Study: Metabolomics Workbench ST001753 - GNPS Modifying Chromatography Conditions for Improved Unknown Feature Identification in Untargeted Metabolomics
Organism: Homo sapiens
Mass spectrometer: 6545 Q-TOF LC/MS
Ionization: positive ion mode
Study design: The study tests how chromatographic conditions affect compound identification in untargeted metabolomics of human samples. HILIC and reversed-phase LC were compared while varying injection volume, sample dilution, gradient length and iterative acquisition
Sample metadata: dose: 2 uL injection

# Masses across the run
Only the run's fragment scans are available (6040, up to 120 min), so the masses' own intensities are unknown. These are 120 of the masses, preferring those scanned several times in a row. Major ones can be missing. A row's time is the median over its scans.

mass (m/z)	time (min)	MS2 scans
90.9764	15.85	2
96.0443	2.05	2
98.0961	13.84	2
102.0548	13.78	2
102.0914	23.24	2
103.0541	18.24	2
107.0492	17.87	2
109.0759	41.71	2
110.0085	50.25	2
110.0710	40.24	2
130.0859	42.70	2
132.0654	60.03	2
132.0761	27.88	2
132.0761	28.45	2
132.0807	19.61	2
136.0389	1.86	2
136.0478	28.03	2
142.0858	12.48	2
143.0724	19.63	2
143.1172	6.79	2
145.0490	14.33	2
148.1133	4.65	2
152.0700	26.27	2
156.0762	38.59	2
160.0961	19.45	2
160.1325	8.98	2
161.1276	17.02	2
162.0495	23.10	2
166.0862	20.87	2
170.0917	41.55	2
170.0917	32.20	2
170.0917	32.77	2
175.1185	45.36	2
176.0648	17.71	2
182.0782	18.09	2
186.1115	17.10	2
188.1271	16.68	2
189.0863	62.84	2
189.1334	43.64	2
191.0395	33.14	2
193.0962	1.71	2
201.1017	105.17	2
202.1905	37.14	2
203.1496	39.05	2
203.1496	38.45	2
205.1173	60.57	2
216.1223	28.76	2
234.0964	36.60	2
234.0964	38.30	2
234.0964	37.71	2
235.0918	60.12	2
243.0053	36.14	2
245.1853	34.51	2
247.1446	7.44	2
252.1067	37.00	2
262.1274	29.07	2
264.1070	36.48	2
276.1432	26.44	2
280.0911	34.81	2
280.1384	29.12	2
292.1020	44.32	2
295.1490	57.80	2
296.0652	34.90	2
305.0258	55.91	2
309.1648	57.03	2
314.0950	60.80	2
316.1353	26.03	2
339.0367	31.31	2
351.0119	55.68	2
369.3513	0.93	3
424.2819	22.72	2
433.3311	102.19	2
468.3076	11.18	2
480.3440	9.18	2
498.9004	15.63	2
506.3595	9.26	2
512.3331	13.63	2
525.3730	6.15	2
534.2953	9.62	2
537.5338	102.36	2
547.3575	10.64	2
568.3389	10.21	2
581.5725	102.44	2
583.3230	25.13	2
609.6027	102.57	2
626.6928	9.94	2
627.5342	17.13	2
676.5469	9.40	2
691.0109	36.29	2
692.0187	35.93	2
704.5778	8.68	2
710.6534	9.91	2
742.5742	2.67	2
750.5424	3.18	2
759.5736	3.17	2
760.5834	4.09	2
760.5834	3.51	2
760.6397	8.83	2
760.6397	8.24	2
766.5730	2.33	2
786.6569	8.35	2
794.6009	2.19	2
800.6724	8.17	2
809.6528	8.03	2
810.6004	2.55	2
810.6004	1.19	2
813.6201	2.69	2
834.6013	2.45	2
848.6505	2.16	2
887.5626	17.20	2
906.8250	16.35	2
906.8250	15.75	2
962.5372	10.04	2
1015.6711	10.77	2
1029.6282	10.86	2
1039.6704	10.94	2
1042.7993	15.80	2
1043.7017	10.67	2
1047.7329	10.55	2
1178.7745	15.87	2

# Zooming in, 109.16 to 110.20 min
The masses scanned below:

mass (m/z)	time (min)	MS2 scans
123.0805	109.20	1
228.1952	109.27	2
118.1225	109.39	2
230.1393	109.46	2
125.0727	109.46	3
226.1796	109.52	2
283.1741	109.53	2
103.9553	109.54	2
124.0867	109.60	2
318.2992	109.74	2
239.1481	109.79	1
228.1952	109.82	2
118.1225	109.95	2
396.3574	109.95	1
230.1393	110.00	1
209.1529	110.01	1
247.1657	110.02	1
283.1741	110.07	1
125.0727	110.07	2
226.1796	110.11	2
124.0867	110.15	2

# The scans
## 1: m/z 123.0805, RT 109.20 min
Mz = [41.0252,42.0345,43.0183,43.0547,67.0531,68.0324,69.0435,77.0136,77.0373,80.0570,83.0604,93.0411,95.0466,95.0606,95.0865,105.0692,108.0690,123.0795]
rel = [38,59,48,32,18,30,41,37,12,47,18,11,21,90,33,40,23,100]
Best ion formula, uncertain: C8H11O+.

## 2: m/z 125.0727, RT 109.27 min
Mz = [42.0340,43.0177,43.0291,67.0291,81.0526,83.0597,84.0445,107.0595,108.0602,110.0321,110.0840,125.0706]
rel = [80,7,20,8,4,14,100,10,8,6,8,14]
Ion formula C6H9N2O+; adduct and structure open.
Fragment ions: 42.0340 C2H4N+; 43.0177 C2H3O+; 67.0291 C3H3N2+; 83.0597 C4H7N2+; 84.0445 C4H6NO+; 107.0595 C6H7N2+; 125.0706 C6H9N2O+ precursor

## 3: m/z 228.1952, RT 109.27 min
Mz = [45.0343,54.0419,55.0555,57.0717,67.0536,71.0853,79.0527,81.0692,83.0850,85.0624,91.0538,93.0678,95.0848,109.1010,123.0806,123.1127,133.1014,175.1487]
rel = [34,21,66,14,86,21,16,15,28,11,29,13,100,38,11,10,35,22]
Ion formula C13H26NO2+; adduct and structure open.
Fragment ions: 45.0343 C2H5O+; 67.0536 C5H7+; 71.0853 C5H11+; 81.0692 C6H9+; 83.0850 C6H11+; 91.0538 C7H7+; 95.0848 C7H11+; 109.1010 C8H13+; 123.0806 C8H11O+; 133.1014 C10H13+; 175.1487 C13H19+

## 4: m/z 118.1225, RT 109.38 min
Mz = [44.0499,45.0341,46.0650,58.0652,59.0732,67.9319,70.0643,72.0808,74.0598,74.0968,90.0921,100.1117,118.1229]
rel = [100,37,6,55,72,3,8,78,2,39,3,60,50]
[M+H]+ of N,N-Diethylethanolamine (C6H15NO); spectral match. CCN(CC)CCO. Class: Organic nitrogen compounds / Organonitrogen compounds.
Fragment ions: 44.0499 C2H6N+; 45.0341 C2H5O+; 46.0650 C2H8N+; 58.0652 C3H8N+; 70.0643 C4H8N+; 72.0808 C4H10N+; 74.0968 C4H12N+; 100.1117 C6H14N+; 118.1229 C6H16NO+ precursor

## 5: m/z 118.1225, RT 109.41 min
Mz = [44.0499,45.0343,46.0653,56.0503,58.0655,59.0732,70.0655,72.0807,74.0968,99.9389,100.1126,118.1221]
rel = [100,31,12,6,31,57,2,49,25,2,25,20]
[M+H]+, C6H15NO, CCN(CC)CCO, N,N-Diethylethanolamine [level 2]. Class: Organic nitrogen compounds / Organonitrogen compounds.
Fragment ions: 44.0499 C2H6N+; 45.0343 C2H5O+; 46.0653 C2H8N+; 56.0503 C3H6N+; 58.0655 C3H8N+; 70.0655 C4H8N+; 72.0807 C4H10N+; 74.0968 C4H12N+; 100.1126 C6H14N+; 118.1221 C6H16NO+ precursor

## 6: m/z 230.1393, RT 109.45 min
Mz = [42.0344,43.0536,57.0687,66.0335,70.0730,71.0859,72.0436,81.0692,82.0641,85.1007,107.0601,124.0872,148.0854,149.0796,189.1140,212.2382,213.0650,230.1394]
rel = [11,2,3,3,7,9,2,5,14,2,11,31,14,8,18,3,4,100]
Ion formula C12H16N5+; adduct and structure open. Class: Diazines.
Fragment ions: 42.0344 C2H4N+; 43.0536 C3H7+; 57.0687 C4H9+; 66.0335 C4H4N+; 71.0859 C5H11+; 81.0692 C6H9+; 82.0641 C5H8N+; 85.1007 C6H13+; 107.0601 C6H7N2+; 124.0872 C6H10N3+; 189.1140 C10H13N4+; 230.1394 C12H16N5+ precursor

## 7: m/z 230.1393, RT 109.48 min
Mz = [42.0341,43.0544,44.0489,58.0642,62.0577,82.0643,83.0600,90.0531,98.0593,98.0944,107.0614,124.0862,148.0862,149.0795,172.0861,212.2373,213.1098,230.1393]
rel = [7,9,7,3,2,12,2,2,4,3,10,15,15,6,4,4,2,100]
Ion formula C12H16N5+; adduct and structure open. Class: Diazines.
Fragment ions: 42.0341 C2H4N+; 43.0544 C3H7+; 44.0489 C2H6N+; 58.0642 C3H8N+; 82.0643 C5H8N+; 83.0600 C4H7N2+; 124.0862 C6H10N3+; 148.0862 C8H10N3+; 172.0861 C10H10N3+; 230.1393 C12H16N5+ precursor

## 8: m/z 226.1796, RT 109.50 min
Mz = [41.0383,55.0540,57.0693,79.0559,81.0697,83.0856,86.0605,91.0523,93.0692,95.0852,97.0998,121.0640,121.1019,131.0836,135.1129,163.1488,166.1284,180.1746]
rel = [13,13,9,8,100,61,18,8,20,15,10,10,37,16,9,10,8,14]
C13H24NO2+; most likely C13H23NO2 as [M+H]+. No structure assigned.
Fragment ions: 41.0383 C3H5+; 55.0540 C4H7+; 57.0693 C4H9+; 81.0697 C6H9+; 83.0856 C6H11+; 86.0605 C4H8NO+; 93.0692 C7H9+; 95.0852 C7H11+; 121.0640 C8H9O+; 121.1019 C9H13+; 163.1488 C12H19+; 180.1746 C12H22N+

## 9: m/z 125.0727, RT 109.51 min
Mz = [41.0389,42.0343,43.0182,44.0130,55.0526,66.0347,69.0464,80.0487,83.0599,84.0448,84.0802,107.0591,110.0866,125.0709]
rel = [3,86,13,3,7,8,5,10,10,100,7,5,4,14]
Ion formula C6H9N2O+; adduct and structure open.
Fragment ions: 42.0343 C2H4N+; 43.0182 C2H3O+; 66.0347 C4H4N+; 80.0487 C5H6N+; 83.0599 C4H7N2+; 84.0448 C4H6NO+; 125.0709 C6H9N2O+ precursor

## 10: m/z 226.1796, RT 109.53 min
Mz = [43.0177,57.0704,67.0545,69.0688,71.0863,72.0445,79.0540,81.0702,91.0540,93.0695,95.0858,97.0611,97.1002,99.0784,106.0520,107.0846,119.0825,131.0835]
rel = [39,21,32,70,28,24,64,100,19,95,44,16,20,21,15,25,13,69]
Ion formula C13H24NO2+; adduct and structure open.
Fragment ions: 43.0177 C2H3O+; 57.0704 C4H9+; 67.0545 C5H7+; 69.0688 C5H9+; 71.0863 C5H11+; 72.0445 C3H6NO+; 79.0540 C6H7+; 81.0702 C6H9+; 91.0540 C7H7+; 93.0695 C7H9+; 95.0858 C7H11+; 97.1002 C7H13+; 107.0846 C8H11+

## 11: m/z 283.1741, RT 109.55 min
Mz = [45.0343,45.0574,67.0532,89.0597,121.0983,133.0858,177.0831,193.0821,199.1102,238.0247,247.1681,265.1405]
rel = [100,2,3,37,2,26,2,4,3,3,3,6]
Hexaethylene glycol, OCCOCCOCCOCCOCCOCCO or a close isomer (C12H26O7, [M+H]+). Class: Organooxygen compounds.
Fragment ions: 45.0343 C2H5O+; 89.0597 C4H9O2+; 133.0858 C6H13O3+
Chance of each structure for C12H26O7 [M+H]+: Hexaethylene glycol, OCCOCCOCCOCCOCCOCCO: 0.47; not listed: 0.53

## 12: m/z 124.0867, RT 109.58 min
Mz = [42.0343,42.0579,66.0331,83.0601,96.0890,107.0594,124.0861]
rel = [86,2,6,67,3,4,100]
Ion formula C6H10N3+; adduct and structure open.
Fragment ions: 42.0343 C2H4N+; 66.0331 C4H4N+; 83.0601 C4H7N2+; 107.0594 C6H7N2+; 124.0861 C6H10N3+ precursor

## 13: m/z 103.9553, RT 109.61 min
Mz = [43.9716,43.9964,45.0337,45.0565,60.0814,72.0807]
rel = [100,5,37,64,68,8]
Unknown.

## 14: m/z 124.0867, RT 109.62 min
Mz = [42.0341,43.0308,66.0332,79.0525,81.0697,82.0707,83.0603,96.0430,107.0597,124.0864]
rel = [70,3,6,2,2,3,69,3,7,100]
Ion formula C6H10N3+; adduct and structure open.
Fragment ions: 42.0341 C2H4N+; 66.0332 C4H4N+; 83.0603 C4H7N2+; 107.0597 C6H7N2+; 124.0864 C6H10N3+ precursor

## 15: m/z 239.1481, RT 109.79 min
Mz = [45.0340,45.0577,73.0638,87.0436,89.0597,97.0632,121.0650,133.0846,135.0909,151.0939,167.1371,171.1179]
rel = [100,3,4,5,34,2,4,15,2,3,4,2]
[M+H]+ of C10H22O6; probably pentaethylene glycol, OCCOCCOCCOCCOCCO or a near isomer. Class: Organooxygen compounds.
Fragment ions: 45.0340 C2H5O+; 87.0436 C4H7O2+; 89.0597 C4H9O2+; 121.0650 C8H9O+
Chance of each structure for C10H22O6 [M+H]+: pentaethylene glycol, OCCOCCOCCOCCOCCO: 0.32; not listed: 0.68

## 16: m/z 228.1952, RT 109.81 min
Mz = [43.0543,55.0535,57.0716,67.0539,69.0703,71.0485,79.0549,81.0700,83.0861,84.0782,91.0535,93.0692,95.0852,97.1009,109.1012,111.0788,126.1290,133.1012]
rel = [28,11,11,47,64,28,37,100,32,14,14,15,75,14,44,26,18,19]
Ion formula C13H26NO2+; adduct and structure open. Class: Fatty Acyls.
Fragment ions: 43.0543 C3H7+; 55.0535 C4H7+; 67.0539 C5H7+; 69.0703 C5H9+; 71.0485 C4H7O+; 79.0549 C6H7+; 81.0700 C6H9+; 83.0861 C6H11+; 91.0535 C7H7+; 93.0692 C7H9+; 95.0852 C7H11+; 97.1009 C7H13+; 109.1012 C8H13+; 133.1012 C10H13+

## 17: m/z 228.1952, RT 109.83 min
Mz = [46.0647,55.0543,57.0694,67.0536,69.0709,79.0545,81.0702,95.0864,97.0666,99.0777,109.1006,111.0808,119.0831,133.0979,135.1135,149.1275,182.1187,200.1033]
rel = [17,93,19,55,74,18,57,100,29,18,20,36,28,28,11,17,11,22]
Ion formula C13H26NO2+; adduct and structure open.
Fragment ions: 46.0647 C2H8N+; 55.0543 C4H7+; 57.0694 C4H9+; 67.0536 C5H7+; 79.0545 C6H7+; 81.0702 C6H9+; 95.0864 C7H11+; 109.1006 C8H13+; 111.0808 C7H11O+
Chance of each structure for C13H25NO2 [M+H]+: 13-aminotridec-8-enoic acid, NCCCCC=CCCCCCCC(=O)O: 0.18; not listed: 0.82

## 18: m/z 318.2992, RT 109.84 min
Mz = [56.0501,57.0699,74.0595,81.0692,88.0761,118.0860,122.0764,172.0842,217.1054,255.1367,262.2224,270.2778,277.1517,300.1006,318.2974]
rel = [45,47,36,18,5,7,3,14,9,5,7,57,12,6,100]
Ion formula C18H40NO3+; adduct and structure open.
Fragment ions: 56.0501 C3H6N+; 57.0699 C4H9+; 74.0595 C3H8NO+; 81.0692 C6H9+; 88.0761 C4H10NO+; 118.0860 C5H12NO2+; 270.2778 C17H36NO+; 318.2974 C18H40NO3+ precursor

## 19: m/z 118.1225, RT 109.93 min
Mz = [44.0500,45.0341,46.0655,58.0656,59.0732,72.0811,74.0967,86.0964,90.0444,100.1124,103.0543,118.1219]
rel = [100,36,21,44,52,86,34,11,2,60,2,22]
Putatively N,N-Diethylethanolamine (C6H15NO, [M+H]+): C(O)CN(CC)CC. Belongs to Organic nitrogen compounds > Organonitrogen compounds.
Fragment ions: 44.0500 C2H6N+; 45.0341 C2H5O+; 46.0655 C2H8N+; 58.0656 C3H8N+; 72.0811 C4H10N+; 74.0967 C4H12N+; 100.1124 C6H14N+; 118.1219 C6H16NO+ precursor

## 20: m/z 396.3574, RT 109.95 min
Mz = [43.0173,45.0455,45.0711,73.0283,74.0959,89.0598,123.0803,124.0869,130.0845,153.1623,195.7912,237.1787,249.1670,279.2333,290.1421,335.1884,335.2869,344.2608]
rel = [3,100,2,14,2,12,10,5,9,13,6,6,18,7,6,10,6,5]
Fragments with one fitting formula: 89.0598 C4H9O2+, 73.0283 C3H5O2+. Ranked ion formulas (unconfirmed): C23H46N3O2+ 0.15.

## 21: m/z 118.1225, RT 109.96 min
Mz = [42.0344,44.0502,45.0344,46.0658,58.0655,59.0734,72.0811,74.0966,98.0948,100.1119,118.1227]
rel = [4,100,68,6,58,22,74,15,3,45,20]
N,N-Diethylethanolamine, C6H15NO, [M+H]+, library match (level 2). SMILES CCN(CC)CCO. Compound class: Organonitrogen compounds.
Fragment ions: 44.0502 C2H6N+; 45.0344 C2H5O+; 46.0658 C2H8N+; 58.0655 C3H8N+; 72.0811 C4H10N+; 74.0966 C4H12N+; 100.1119 C6H14N+; 118.1227 C6H16NO+ precursor

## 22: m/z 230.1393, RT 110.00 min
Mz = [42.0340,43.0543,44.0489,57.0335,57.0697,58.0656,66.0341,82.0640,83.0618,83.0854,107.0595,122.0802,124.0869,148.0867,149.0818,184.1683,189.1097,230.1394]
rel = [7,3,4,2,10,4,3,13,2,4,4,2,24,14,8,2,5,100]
Ion formula C12H16N5+; adduct and structure open. Class: Diazines.
Fragment ions: 42.0340 C2H4N+; 43.0543 C3H7+; 44.0489 C2H6N+; 57.0697 C4H9+; 58.0656 C3H8N+; 66.0341 C4H4N+; 82.0640 C5H8N+; 83.0854 C6H11+; 107.0595 C6H7N2+; 124.0869 C6H10N3+; 148.0867 C8H10N3+; 149.0818 C7H9N4+; 230.1394 C12H16N5+ precursor

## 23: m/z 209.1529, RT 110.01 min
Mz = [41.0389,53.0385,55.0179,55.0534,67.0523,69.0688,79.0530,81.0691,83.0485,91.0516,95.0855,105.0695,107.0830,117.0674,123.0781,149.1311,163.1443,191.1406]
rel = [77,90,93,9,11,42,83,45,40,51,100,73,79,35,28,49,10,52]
C13H21O2+; most likely C13H20O2 as [M+H]+. No structure assigned.
Fragment ions: 41.0389 C3H5+; 53.0385 C4H5+; 55.0179 C3H3O+; 55.0534 C4H7+; 69.0688 C5H9+; 79.0530 C6H7+; 81.0691 C6H9+; 83.0485 C5H7O+; 95.0855 C7H11+; 105.0695 C8H9+

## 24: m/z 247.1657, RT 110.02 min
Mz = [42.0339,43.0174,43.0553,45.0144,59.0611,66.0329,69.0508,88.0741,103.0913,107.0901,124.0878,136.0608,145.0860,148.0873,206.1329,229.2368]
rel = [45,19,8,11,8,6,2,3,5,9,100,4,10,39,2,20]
Ion formula C12H19N6+; adduct and structure open.
Fragment ions: 42.0339 C2H4N+; 59.0611 C2H7N2+; 66.0329 C4H4N+; 124.0878 C6H10N3+; 148.0873 C8H10N3+

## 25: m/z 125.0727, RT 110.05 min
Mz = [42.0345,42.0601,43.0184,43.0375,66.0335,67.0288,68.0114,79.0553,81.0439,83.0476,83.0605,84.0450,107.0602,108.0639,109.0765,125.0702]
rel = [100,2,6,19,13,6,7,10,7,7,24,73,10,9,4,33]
Ion formula C6H9N2O+; adduct and structure open.
Fragment ions: 42.0345 C2H4N+; 43.0184 C2H3O+; 66.0335 C4H4N+; 67.0288 C3H3N2+; 81.0439 C4H5N2+; 83.0605 C4H7N2+; 84.0450 C4H6NO+; 107.0602 C6H7N2+; 125.0702 C6H9N2O+ precursor

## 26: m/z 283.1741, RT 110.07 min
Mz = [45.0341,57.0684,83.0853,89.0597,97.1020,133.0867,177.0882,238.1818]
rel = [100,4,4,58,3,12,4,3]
Hexaethylene glycol, OCCOCCOCCOCCOCCOCCO or a close isomer (C12H26O7, [M+H]+). Class: Organooxygen compounds.
Fragment ions: 45.0341 C2H5O+; 89.0597 C4H9O2+; 133.0867 C6H13O3+
Chance of each structure for C12H26O7 [M+H]+: Hexaethylene glycol, OCCOCCOCCOCCOCCOCCO: 0.48; not listed: 0.52

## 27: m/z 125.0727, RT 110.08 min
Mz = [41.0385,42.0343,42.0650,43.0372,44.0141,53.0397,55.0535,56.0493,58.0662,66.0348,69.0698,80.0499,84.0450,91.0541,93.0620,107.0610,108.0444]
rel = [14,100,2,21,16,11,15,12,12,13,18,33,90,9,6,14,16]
Fragments with one fitting formula: 84.0450 C4H6NO+, 80.0499 C5H6N+, 69.0698 C5H9+, 56.0493 C3H6N+, 42.0343 C2H4N+, 41.0385 C3H5+. Commonly read as 84.0450 (glutamate or glutamine fragment), though other structures fit.

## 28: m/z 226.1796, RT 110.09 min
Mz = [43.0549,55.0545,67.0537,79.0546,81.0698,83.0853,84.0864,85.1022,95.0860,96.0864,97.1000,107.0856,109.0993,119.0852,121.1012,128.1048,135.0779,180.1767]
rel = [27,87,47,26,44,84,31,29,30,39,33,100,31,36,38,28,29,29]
Ion formula C13H24NO2+; adduct and structure open.
Fragment ions: 43.0549 C3H7+; 55.0545 C4H7+; 67.0537 C5H7+; 79.0546 C6H7+; 81.0698 C6H9+; 83.0853 C6H11+; 95.0860 C7H11+; 97.1000 C7H13+; 107.0856 C8H11+; 119.0852 C9H11+; 121.1012 C9H13+

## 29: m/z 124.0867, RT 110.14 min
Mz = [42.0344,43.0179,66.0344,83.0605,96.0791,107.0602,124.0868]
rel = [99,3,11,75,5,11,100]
Ion formula C6H10N3+; adduct and structure open.
Fragment ions: 42.0344 C2H4N+; 66.0344 C4H4N+; 83.0605 C4H7N2+; 107.0602 C6H7N2+; 124.0868 C6H10N3+ precursor

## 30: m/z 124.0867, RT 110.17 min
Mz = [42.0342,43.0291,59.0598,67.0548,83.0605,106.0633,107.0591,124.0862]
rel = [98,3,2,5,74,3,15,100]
Ion formula C6H10N3+; adduct and structure open.
Fragment ions: 42.0342 C2H4N+; 67.0548 C5H7+; 83.0605 C4H7N2+; 107.0591 C6H7N2+; 124.0862 C6H10N3+ precursor

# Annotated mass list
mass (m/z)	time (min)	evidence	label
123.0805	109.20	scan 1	tentatively C8H11O+
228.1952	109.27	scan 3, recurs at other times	C13H26NO2+ (perhaps background, or a peak's tail)
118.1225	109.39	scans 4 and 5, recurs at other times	putatively N,N-Diethylethanolamine, C6H15NO [M+H]+, usually a lab contaminant (perhaps background, or a peak's tail)
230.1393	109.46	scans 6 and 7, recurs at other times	C12H16N5+ (perhaps background, or a peak's tail)
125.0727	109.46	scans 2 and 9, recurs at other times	C6H9N2O+ (perhaps background, or a peak's tail)
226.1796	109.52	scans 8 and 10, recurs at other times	probably C13H23NO2 [M+H]+ (perhaps background, or a peak's tail)
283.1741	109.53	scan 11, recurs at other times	Hexaethylene glycol or an isomer, C12H26O7 [M+H]+, usually a lab contaminant (perhaps background, or a peak's tail)
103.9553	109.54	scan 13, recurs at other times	unknown (perhaps background, or a peak's tail)
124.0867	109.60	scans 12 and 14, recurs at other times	C6H10N3+ (perhaps background, or a peak's tail)
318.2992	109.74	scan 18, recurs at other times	C18H40NO3+ (perhaps background, or a peak's tail)
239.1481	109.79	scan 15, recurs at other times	likely pentaethylene glycol or an isomer, C10H22O6 [M+H]+, usually a lab contaminant (perhaps background, or a peak's tail)
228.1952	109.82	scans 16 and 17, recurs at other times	C13H26NO2+ (perhaps background, or a peak's tail)
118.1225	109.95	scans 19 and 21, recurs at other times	putatively N,N-Diethylethanolamine, C6H15NO [M+H]+, usually a lab contaminant (perhaps background, or a peak's tail)
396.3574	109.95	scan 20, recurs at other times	unknown (perhaps background, or a peak's tail)
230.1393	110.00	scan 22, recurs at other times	C12H16N5+ (perhaps background, or a peak's tail)
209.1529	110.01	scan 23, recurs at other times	probably C13H20O2 [M+H]+ (perhaps background, or a peak's tail)
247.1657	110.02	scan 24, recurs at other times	C12H19N6+ (perhaps background, or a peak's tail)
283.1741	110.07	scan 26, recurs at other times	Hexaethylene glycol or an isomer, C12H26O7 [M+H]+, usually a lab contaminant (perhaps background, or a peak's tail)
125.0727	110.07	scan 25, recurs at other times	C6H9N2O+ (perhaps background, or a peak's tail)
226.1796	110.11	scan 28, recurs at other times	C13H24NO2+ (perhaps background, or a peak's tail)
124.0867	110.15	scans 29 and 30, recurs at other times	C6H10N3+ (perhaps background, or a peak's tail)